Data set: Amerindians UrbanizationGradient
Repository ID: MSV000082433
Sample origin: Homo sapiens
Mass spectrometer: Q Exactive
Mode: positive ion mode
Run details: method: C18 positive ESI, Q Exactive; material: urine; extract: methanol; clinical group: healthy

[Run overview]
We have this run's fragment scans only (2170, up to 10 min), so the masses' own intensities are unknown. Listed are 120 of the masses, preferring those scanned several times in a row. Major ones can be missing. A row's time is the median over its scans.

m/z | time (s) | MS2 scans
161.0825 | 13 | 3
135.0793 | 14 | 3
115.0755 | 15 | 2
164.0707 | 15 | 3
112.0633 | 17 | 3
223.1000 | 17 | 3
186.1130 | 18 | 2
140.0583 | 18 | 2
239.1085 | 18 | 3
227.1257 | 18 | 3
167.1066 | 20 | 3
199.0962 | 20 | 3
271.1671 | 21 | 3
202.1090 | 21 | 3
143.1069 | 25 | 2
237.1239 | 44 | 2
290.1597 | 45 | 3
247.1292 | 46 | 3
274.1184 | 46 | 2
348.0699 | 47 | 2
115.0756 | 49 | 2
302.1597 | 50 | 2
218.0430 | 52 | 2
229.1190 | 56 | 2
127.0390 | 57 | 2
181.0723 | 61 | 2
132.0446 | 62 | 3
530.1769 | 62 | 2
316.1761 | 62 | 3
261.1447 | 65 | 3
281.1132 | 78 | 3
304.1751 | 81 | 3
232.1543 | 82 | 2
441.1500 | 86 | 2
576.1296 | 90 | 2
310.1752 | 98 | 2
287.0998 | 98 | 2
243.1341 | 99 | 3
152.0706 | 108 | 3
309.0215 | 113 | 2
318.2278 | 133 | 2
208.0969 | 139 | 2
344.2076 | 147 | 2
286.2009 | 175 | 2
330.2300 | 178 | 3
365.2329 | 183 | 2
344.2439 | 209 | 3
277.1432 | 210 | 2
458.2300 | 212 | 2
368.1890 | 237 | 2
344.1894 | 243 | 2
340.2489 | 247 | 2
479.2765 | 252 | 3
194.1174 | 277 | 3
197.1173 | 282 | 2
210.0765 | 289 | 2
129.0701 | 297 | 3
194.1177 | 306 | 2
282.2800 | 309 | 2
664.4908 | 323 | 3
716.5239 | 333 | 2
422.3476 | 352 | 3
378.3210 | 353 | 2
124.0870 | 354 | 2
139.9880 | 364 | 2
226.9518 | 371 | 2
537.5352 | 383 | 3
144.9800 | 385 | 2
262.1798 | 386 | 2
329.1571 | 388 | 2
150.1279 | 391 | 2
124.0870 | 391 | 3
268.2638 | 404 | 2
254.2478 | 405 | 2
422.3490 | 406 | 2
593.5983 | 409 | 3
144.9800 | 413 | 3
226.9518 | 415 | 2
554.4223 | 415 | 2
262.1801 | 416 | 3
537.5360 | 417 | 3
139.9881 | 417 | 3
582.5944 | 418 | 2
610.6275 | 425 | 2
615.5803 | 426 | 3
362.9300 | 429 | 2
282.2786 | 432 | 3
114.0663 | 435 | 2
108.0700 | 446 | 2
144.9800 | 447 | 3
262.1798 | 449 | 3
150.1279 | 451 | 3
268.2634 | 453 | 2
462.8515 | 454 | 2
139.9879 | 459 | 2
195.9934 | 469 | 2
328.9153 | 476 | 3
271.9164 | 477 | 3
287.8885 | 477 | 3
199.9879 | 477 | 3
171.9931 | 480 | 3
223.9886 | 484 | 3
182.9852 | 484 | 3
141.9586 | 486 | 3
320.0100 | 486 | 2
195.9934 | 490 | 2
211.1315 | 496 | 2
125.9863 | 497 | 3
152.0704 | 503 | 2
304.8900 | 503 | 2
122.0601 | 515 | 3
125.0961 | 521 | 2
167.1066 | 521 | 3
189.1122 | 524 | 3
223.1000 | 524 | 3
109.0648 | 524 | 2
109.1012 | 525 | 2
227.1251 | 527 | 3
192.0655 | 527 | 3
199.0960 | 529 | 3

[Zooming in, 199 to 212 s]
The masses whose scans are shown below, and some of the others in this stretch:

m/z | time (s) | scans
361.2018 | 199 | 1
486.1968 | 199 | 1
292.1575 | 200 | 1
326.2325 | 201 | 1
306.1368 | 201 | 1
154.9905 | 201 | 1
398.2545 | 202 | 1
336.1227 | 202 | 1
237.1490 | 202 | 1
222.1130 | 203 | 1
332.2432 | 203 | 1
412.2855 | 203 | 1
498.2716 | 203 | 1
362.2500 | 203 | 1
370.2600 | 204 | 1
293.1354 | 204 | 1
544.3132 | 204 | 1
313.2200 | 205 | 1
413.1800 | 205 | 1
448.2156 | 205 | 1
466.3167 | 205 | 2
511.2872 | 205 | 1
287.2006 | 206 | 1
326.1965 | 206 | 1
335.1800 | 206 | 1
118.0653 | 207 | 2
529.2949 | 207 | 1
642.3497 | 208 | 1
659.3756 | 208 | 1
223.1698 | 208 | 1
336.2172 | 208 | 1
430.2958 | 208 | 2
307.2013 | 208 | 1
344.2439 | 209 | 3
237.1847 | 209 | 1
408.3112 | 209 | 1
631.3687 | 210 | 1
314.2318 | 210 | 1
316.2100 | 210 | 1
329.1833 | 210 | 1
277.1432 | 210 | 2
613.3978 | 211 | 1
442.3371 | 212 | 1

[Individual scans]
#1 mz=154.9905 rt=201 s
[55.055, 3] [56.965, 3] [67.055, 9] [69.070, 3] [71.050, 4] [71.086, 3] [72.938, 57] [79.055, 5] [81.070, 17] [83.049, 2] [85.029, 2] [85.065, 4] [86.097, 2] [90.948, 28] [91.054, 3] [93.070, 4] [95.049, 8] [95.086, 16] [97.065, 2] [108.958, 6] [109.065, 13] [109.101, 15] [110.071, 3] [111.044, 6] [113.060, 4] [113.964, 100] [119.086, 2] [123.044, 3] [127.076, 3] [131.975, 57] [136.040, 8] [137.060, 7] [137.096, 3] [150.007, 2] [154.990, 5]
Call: Likely inorganic or metal-containing ion.

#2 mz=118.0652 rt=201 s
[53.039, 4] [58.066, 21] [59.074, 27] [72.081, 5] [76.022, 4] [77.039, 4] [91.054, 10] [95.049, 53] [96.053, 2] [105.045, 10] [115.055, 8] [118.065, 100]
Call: Composition C8H8N+; not identified further.

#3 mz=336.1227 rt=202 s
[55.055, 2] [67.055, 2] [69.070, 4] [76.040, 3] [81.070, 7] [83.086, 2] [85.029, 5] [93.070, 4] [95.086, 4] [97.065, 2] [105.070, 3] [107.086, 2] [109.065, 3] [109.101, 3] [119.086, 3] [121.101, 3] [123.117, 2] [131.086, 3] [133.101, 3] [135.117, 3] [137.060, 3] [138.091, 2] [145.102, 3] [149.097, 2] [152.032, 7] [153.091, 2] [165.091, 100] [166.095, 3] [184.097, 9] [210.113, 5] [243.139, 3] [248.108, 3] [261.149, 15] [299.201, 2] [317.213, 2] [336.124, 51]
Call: Formula candidates: C20H18NO4+ 0.51; C12H22N3O6S+ 0.20. Under C20H18NO4+: assigned product ions: 165.091 C10H13O2+, 95.086 C7H11+, 93.070 C7H9+, 85.029 C4H5O2+, 81.070 C6H9+. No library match.

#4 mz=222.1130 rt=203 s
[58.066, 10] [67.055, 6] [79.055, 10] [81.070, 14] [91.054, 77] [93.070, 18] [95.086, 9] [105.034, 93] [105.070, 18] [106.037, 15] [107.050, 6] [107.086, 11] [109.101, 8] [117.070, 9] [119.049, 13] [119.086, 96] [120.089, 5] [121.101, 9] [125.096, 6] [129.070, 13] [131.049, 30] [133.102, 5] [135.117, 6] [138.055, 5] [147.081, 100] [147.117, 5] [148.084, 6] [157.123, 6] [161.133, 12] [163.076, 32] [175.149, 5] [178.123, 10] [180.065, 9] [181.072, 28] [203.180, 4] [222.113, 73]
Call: Ion C12H16NO3+, likely [M+H]+ of C12H15NO3; structure open. Likely class: Carboxylic acids and derivatives.
Annotated peaks:
58.066 C3H8N+ loss of C9H8O3
67.055 C5H7+ loss of C7H9NO3
79.055 C6H7+ loss of C6H9NO3
81.070 C6H9+ loss of C6H7NO3
91.054 C7H7+ loss of C5H9NO3
93.070 C7H9+ loss of C5H7NO3
95.086 C7H11+ loss of C5H5NO3
105.034 C7H5O+ loss of C5H11NO2
105.070 C8H9+ loss of C4H7NO3
107.050 C7H7O+ loss of C5H9NO2
107.086 C8H11+ loss of C4H5NO3
109.101 C8H13+ loss of C4H3NO3
117.070 C9H9+ loss of C3H7NO3
119.049 C8H7O+ loss of C4H9NO2
119.086 C9H11+ loss of C3H5NO3
121.101 C9H13+ loss of C3H3NO3
125.096 C8H13O+ loss of C4H3NO2
129.070 C10H9+ loss of C2H7NO3
131.049 C9H7O+ loss of C3H9NO2
133.102 C10H13+ loss of C2H3NO3
135.117 C10H15+ loss of C2HNO3
138.055 C7H8NO2+ loss of C5H8O
147.081 C10H11O+ loss of C2H5NO2
147.117 C11H15+ loss of CHNO3
163.076 C10H11O2+ loss of C2H5NO
178.123 C11H16NO+ loss of CO2
180.065 C9H10NO3+ loss of C3H6
222.113 C12H16NO3+ (precursor)

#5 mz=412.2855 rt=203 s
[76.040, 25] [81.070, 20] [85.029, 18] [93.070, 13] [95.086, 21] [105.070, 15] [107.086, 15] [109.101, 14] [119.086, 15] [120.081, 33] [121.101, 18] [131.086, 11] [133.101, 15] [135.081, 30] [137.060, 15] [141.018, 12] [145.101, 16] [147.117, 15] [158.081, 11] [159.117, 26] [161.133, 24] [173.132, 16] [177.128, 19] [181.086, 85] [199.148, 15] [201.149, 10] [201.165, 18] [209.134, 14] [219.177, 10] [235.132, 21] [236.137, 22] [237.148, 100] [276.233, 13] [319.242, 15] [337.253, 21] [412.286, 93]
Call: Ion C26H38NO3+, likely [M+H-2H2O]+ of C26H41NO5; structure open.
Annotated peaks:
76.040 C2H6NO2+
81.070 C6H9+
85.029 C4H5O2+
93.070 C7H9+
95.086 C7H11+
105.070 C8H9+
107.086 C8H11+
109.101 C8H13+
119.086 C9H11+
120.081 C8H10N+
121.101 C9H13+
131.086 C10H11+
133.101 C10H13+
135.081 C9H11O+
137.060 C8H9O2+
145.101 C11H13+
147.117 C11H15+
158.081 C7H12NO3+
159.117 C12H15+
161.133 C12H17+
173.132 C13H17+
177.128 C12H17O+
181.086 C10H13O3+
199.148 C15H19+
201.149 C11H21O3+
201.165 C15H21+
209.134 C16H17+
235.132 C14H19O3+ loss of C12H19N
237.148 C14H21O3+ loss of C12H17N
276.233 C18H30NO+ loss of C8H8O2
319.242 C24H31+ loss of C2H7NO3
337.253 C24H33O+ loss of C2H5NO2
412.286 C26H38NO3+ (precursor)

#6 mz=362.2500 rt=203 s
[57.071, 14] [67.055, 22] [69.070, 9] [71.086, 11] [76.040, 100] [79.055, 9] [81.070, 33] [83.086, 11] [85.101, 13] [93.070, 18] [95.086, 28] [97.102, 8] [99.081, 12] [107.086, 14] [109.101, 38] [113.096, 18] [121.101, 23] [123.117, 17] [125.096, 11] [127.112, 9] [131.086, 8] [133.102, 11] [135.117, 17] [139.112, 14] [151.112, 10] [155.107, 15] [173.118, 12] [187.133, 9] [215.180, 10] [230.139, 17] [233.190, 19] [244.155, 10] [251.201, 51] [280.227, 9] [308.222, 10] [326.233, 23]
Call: Low-mass fragments fit 155.107 C9H15O2+, 151.112 C10H15O+, 135.117 C10H15+, 133.102 C10H13+, 131.086 C10H11+, 127.112 C8H15O+, 123.117 C9H15+, 121.101 C9H13+, 113.096 C7H13O+, 109.101 C8H13+, 107.086 C8H11+, 97.102 C7H13+, 95.086 C7H11+, 93.070 C7H9+, 85.101 C6H13+, 83.086 C6H11+, 81.070 C6H9+, 79.055 C6H7+, 76.040 C2H6NO2+, 71.086 C5H11+, 69.070 C5H9+, 67.055 C5H7+, 57.071 C4H9+. No formula scored well. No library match.

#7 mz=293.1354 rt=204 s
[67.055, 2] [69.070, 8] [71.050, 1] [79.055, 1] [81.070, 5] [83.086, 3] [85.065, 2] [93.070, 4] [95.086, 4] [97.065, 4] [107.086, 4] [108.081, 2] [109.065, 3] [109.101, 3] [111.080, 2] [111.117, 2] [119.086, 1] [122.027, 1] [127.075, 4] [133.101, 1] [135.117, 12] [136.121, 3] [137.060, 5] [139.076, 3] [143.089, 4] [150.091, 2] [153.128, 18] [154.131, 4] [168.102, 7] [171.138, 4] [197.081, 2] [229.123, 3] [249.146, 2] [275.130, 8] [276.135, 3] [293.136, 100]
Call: Best ion formula, uncertain: C14H22NaO5+. A better scan would help confirm this.
Annotated peaks:
67.055 C5H7+
69.070 C5H9+
71.050 C4H7O+
79.055 C6H7+
81.070 C6H9+
83.086 C6H11+
85.065 C5H9O+
93.070 C7H9+
95.086 C7H11+ loss of C7H11NaO5
97.065 C6H9O+ loss of C8H13NaO4
107.086 C8H11+ loss of C6H11NaO5
109.065 C7H9O+ loss of C7H13NaO4
109.101 C8H13+ loss of C6H9NaO5
111.080 C7H11O+ loss of C7H11NaO4
111.117 C8H15+ loss of C6H7NaO5
119.086 C9H11+ loss of C5H11NaO5
127.075 C7H11O2+ loss of C7H11NaO3
133.101 C10H13+ loss of C4H9NaO5
135.117 C10H15+ loss of C4H7NaO5
137.060 C8H9O2+ loss of C6H13NaO3
139.076 C8H11O2+ loss of C6H11NaO3
153.128 C10H17O+ loss of C4H5NaO4
171.138 C10H19O2+ loss of C4H3NaO3
197.081 C10H13O4+ loss of C4H9NaO
249.146 C13H22NaO3+ loss of CO2
293.136 C14H22NaO5+ (precursor)

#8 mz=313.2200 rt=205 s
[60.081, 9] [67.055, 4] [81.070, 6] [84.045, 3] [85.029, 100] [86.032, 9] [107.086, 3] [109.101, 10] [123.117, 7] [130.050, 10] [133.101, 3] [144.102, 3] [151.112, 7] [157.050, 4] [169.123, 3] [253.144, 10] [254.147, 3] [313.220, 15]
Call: A weak lead: CAR 10:2, C17H29NO4, [M+H]+. What was isolated is the M+1 isotope of that ion.

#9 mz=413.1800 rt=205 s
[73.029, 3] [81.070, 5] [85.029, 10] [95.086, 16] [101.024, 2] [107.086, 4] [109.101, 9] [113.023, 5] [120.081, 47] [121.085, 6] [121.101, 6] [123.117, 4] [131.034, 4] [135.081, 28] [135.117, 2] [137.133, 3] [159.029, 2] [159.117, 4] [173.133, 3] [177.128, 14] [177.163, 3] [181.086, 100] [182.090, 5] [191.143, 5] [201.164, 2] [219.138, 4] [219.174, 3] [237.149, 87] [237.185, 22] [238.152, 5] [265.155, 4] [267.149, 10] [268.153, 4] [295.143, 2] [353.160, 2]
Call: Losses from the precursor: C6H8O6 to 237.149. Low-mass fragments fit 121.101 C9H13+, 120.081 C8H10N+, 113.023 C5H5O3+, 109.101 C8H13+, 95.086 C7H11+, 85.029 C4H5O2+. No formula scored well. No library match.

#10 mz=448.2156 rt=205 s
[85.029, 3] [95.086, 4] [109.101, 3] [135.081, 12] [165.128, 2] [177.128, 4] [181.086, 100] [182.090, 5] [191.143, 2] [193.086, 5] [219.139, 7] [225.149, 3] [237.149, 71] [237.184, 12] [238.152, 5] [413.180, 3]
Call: Best ion formula, uncertain: C20H34NO10+.
Annotated peaks:
135.081 C9H11O+
181.086 C10H13O3+
193.086 C11H13O3+
219.139 C14H19O2+
237.149 C14H21O3+
237.184 C15H25O2+

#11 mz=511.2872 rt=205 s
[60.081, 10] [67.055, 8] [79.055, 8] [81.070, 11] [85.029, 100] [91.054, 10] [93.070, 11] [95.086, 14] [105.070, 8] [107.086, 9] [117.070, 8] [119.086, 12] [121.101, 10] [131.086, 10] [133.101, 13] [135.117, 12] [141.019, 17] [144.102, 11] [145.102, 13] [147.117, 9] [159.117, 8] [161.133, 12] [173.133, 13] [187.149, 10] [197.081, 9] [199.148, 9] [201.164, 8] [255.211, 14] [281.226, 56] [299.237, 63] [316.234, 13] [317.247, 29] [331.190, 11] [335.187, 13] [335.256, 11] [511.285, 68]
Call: Losses from the precursor: C6H8O6 to 335.256. Low-mass fragments fit 173.133 C13H17+, 161.133 C12H17+, 159.117 C12H15+, 147.117 C11H15+, 145.102 C11H13+, 144.102 C7H14NO2+, 135.117 C10H15+, 133.101 C10H13+, 131.086 C10H11+, 121.101 C9H13+, 119.086 C9H11+, 117.070 C9H9+, 107.086 C8H11+, 105.070 C8H9+, 95.086 C7H11+, 93.070 C7H9+, 91.054 C7H7+, 85.029 C4H5O2+, 81.070 C6H9+, 79.055 C6H7+, 67.055 C5H7+, 60.081 C3H10N+. Formula candidates: C22H43N2O11+ 0.22. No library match.

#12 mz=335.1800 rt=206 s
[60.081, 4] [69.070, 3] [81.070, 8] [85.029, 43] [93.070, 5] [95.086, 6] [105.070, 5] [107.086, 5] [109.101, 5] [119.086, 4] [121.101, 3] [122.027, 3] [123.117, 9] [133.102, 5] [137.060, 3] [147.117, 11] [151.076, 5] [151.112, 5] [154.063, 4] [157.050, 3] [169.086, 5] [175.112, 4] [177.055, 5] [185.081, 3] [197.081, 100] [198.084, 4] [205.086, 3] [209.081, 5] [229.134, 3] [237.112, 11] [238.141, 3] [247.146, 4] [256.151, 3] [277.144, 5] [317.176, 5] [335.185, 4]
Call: Low-mass fragments fit 151.112 C10H15O+, 147.117 C11H15+, 123.117 C9H15+, 109.101 C8H13+, 107.086 C8H11+, 95.086 C7H11+, 93.070 C7H9+, 85.029 C4H5O2+, 81.070 C6H9+. No formula scored well. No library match.

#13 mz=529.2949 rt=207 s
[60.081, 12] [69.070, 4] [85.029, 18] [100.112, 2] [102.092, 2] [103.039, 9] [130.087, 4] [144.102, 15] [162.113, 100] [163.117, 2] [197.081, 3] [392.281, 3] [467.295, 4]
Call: Low-mass fragments fit 162.113 C7H16NO3+, 144.102 C7H14NO2+, 103.039 C4H7O3+, 85.029 C4H5O2+, 60.081 C3H10N+. Formula candidates: C26H45N2O7S+ 0.36. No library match.

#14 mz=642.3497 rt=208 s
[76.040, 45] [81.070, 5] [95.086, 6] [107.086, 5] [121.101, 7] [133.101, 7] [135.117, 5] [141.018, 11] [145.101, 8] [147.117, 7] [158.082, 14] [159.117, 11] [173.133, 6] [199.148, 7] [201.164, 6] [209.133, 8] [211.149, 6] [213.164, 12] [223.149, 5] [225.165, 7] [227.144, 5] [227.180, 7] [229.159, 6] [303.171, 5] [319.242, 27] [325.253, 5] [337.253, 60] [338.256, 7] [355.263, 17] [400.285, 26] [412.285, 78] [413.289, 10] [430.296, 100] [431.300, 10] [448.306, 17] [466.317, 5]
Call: [M+H]+ of C32H51NO12; a weak lead is CC(CCC(=O)NCC(=O)O)C1CCC2C3C(O)CC4CC(OC5OC(C(=O)O)C(O)C(O)C5O)CCC4(C)C3CC(O)C12C or something close to it.
Candidates for C32H51NO12 [M+H]+, with the chance of each:
0.09 CC(CCC(=O)NCC(=O)O)C1CCC2C3C(O)CC4CC(OC5OC(C(=O)O)C(O)C(O)C5O)CCC4(C)C3CC(O)C12C
0.04 CC(CCC(=O)NCC(=O)O)C1CCC2C3CCC4CC(OC5OC(C(=O)O)C(O)C(O)C5O)CC(O)C4(C)C3CC(O)C12C
0.03 CC(CCC(=O)NCC(=O)O)C1CCC2C3C(O)CC4CC(O)CCC4(C)C3CC(OC3OC(C(=O)O)C(O)C(O)C3O)C12C (in silico)
0.84 other
Annotated peaks:
76.040 C2H6NO2+
81.070 C6H9+
95.086 C7H11+
107.086 C8H11+
121.101 C9H13+
133.101 C10H13+
135.117 C10H15+
141.018 C6H5O4+
145.101 C11H13+
147.117 C11H15+
158.082 C7H12NO3+
159.117 C12H15+
173.133 C13H17+
199.148 C15H19+
201.164 C15H21+
209.133 C16H17+
211.149 C16H19+
213.164 C16H21+
223.149 C17H19+
225.165 C17H21+
227.144 C16H19O+
227.180 C17H23+
229.159 C16H21O+
319.242 C24H31+
325.253 C23H33O+
337.253 C24H33O+
355.263 C24H35O2+
400.285 C25H38NO3+
412.285 C26H38NO3+
430.296 C26H40NO4+
448.306 C26H42NO5+ loss of C6H10O7
466.317 C26H44NO6+ loss of C6H8O6

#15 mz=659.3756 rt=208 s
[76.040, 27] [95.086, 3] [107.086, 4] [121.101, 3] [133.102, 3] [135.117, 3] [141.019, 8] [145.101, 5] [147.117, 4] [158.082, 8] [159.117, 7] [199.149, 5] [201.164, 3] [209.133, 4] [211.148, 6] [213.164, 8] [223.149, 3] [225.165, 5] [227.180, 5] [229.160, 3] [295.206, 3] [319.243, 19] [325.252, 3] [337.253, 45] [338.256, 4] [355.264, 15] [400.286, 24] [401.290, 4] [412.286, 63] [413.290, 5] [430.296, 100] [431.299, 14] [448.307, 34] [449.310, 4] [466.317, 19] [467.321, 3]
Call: Comes out with scan 14, and together they fit one molecule, C32H51NO12, as [M+H]+ there and [M+NH4]+ here. That would make the ion C32H55N2O12+.
Candidates for C32H51NO12 [M+NH4]+, with the chance of each:
0.05 CC(CCC(=O)NCC(=O)O)C1CCC2C3CCC4CC(OC5OC(C(=O)O)C(O)C(O)C5O)CC(O)C4(C)C3CC(O)C12C
0.04 CC(CCC(=O)NCC(=O)O)C1CCC2C3C(O)CC4CC(OC5OC(C(=O)O)C(O)C(O)C5O)CCC4(C)C3CC(O)C12C
0.03 CC(CCC(=O)NCC(=O)O)C1CCC2C3C(OC4OC(C(=O)O)C(O)C(O)C4O)C(O)C4CC(O)CCC4(C)C3CCC12C (in silico)
0.88 other
Annotated peaks:
76.040 C2H6NO2+
141.019 C6H5O4+
145.101 C11H13+
158.082 C7H12NO3+
159.117 C12H15+
199.149 C15H19+
209.133 C16H17+
211.148 C16H19+
213.164 C16H21+
225.165 C17H21+
227.180 C17H23+
319.243 C24H31+
337.253 C24H33O+
355.264 C24H35O2+
400.286 C25H38NO3+
430.296 C26H40NO4+
448.307 C26H42NO5+
466.317 C26H44NO6+ loss of C6H11NO6

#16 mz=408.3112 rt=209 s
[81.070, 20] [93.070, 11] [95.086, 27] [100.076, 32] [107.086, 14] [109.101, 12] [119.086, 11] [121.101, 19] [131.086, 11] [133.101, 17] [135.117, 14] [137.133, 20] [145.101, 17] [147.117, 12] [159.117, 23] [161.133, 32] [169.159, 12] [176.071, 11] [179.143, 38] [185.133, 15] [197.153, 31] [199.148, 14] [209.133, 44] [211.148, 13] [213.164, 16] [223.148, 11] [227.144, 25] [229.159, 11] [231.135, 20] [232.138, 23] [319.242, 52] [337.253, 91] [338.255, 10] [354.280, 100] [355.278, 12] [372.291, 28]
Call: Ion C24H42NO4+, likely [M+H]+ of C24H41NO4; structure open. Likely class: Steroids and steroid derivatives.
Candidates for C24H41NO4 [M+H]+, with the chance of each:
0.45 CC(CCC(N)=O)C1CCC2C3C(O)CC4CC(O)CCC4(C)C3CC(O)C12C
0.05 CC(CCC(=O)O)C1CCC2C3C(O)CC4CC(N)CCC4(C)C3CC(O)C12C
0.50 other
Annotated peaks:
81.070 C6H9+
93.070 C7H9+
95.086 C7H11+
100.076 C5H10NO+
107.086 C8H11+
109.101 C8H13+
119.086 C9H11+
121.101 C9H13+
131.086 C10H11+
133.101 C10H13+
135.117 C10H15+
137.133 C10H17+
145.101 C11H13+
147.117 C11H15+
159.117 C12H15+
161.133 C12H17+
169.159 C11H21O+
176.071 C10H10NO2+
179.143 C12H19O+
185.133 C14H17+
197.153 C12H21O2+
199.148 C15H19+
209.133 C16H17+
211.148 C16H19+
213.164 C16H21+
223.148 C17H19+
319.242 C24H31+
337.253 C24H33O+
354.280 C24H36NO+ loss of 3 H2O
372.291 C24H38NO2+ loss of 2 H2O

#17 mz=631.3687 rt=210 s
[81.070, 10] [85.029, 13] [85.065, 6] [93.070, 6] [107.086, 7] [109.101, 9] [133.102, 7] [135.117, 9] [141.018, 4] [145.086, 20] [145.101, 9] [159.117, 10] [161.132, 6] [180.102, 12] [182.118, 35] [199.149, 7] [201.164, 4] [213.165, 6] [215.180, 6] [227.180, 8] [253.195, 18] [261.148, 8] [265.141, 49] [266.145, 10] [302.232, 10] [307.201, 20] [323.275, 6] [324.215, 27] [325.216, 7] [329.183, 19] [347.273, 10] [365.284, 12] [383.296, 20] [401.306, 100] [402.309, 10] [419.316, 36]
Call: Low-mass fragments fit 161.132 C12H17+, 159.117 C12H15+, 145.101 C11H13+, 145.086 C7H13O3+, 135.117 C10H15+, 133.102 C10H13+, 109.101 C8H13+, 107.086 C8H11+, 93.070 C7H9+, 85.065 C5H9O+, 85.029 C4H5O2+, 81.070 C6H9+. No formula scored well. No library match.

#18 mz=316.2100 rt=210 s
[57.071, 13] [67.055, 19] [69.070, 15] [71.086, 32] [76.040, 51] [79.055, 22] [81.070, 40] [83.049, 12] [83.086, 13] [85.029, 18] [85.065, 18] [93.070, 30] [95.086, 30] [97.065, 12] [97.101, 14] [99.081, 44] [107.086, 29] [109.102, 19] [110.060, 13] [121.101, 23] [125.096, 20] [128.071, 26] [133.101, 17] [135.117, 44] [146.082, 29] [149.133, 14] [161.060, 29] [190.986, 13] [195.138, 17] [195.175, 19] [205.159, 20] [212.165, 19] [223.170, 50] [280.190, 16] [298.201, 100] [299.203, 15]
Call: Low-mass fragments fit 149.133 C11H17+, 135.117 C10H15+, 133.101 C10H13+, 121.101 C9H13+, 110.060 C6H8NO+, 109.102 C8H13+, 107.086 C8H11+, 99.081 C6H11O+, 97.101 C7H13+, 97.065 C6H9O+, 95.086 C7H11+, 93.070 C7H9+, 85.065 C5H9O+, 85.029 C4H5O2+, 83.086 C6H11+, 83.049 C5H7O+, 81.070 C6H9+, 79.055 C6H7+, 76.040 C2H6NO2+, 71.086 C5H11+, 69.070 C5H9+, 67.055 C5H7+, 57.071 C4H9+. No formula scored well. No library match.

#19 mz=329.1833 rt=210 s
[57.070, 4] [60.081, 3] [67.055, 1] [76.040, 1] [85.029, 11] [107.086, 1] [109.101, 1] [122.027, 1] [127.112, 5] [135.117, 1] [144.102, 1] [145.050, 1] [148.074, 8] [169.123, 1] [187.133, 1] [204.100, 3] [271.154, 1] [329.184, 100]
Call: Low-mass fragments fit 169.123 C10H17O2+, 144.102 C7H14NO2+, 135.117 C10H15+, 109.101 C8H13+, 107.086 C8H11+, 85.029 C4H5O2+, 76.040 C2H6NO2+, 67.055 C5H7+, 60.081 C3H10N+, 57.070 C4H9+. No formula scored well. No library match.

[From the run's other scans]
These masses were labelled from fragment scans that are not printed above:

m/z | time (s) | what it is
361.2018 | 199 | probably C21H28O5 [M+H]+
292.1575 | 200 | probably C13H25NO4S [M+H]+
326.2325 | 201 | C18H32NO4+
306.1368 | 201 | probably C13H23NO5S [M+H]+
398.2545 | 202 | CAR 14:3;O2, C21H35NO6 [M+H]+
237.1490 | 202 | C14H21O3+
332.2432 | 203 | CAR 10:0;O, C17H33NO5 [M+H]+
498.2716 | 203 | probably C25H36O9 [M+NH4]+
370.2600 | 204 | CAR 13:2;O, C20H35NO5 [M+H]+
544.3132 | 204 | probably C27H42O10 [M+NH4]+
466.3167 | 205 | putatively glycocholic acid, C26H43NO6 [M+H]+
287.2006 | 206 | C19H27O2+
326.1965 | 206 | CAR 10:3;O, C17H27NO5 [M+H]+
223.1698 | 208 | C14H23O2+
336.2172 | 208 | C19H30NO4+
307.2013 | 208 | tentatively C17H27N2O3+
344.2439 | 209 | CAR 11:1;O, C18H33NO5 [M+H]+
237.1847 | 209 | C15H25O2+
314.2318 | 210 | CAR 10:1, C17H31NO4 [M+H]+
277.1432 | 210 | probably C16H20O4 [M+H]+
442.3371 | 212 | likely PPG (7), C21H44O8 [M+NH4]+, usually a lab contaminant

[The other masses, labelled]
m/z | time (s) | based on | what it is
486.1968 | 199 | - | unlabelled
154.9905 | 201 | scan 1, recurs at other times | probably an inorganic or metal-containing ion (perhaps background, or a peak's tail)
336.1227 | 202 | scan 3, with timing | probably [M+2Na-H]+ of the molecule that gives 292.1575 (C13H25NO4S)
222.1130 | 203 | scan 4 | probably C12H15NO3 [M+H]+
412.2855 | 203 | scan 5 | probably C26H41NO5 [M+H-2H2O]+
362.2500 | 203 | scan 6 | unlabelled
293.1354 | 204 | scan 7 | tentatively C14H22NaO5+
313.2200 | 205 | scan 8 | perhaps an isotope peak of C17H30NO4+
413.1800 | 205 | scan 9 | unlabelled
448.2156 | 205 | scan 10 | tentatively C20H34NO10+
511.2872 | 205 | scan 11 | unlabelled
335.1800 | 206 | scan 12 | unlabelled
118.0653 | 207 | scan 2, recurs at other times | probably C8H8N+ (perhaps background, or a peak's tail)
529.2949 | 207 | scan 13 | unlabelled
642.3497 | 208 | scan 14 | tentatively CC(CCC(=O)NCC(=O)O)C1CCC2C3C(O)CC4CC(OC5OC(C(=O)O)C(O)C(O)C5O)CCC4(C)C3CC(O)C12C or an isomer, C32H51NO12 [M+H]+
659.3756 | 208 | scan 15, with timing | probably [M+NH4]+ of the molecule that gives 642.3497 (C32H51NO12)
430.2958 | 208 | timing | probably [M+H-2H2O]+ of the molecule that gives 466.3167 (putatively glycocholic acid)
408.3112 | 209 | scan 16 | probably C24H41NO4 [M+H]+
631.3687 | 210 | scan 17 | unlabelled
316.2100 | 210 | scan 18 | unlabelled
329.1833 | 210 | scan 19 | unlabelled
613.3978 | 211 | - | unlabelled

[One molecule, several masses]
- At 200 s, 2 masses probably come from one molecule, C13H25NO4S: 292.1575 [M+H]+ and 336.1227 [M+2Na-H]+.
- At 205 s, 2 masses probably come from one molecule, putatively glycocholic acid (C26H43NO6): 466.3167 [M+H]+ and 430.2958 [M+H-2H2O]+.
- At 208 s, 2 masses probably come from one molecule, tentatively CC(CCC(=O)NCC(=O)O)C1CCC2C3C(O)CC4CC(OC5OC(C(=O)O)C(O)C(O)C5O)CCC4(C)C3CC(O)C12C or an isomer (C32H51NO12): 642.3497 [M+H]+ and 659.3756 [M+NH4]+.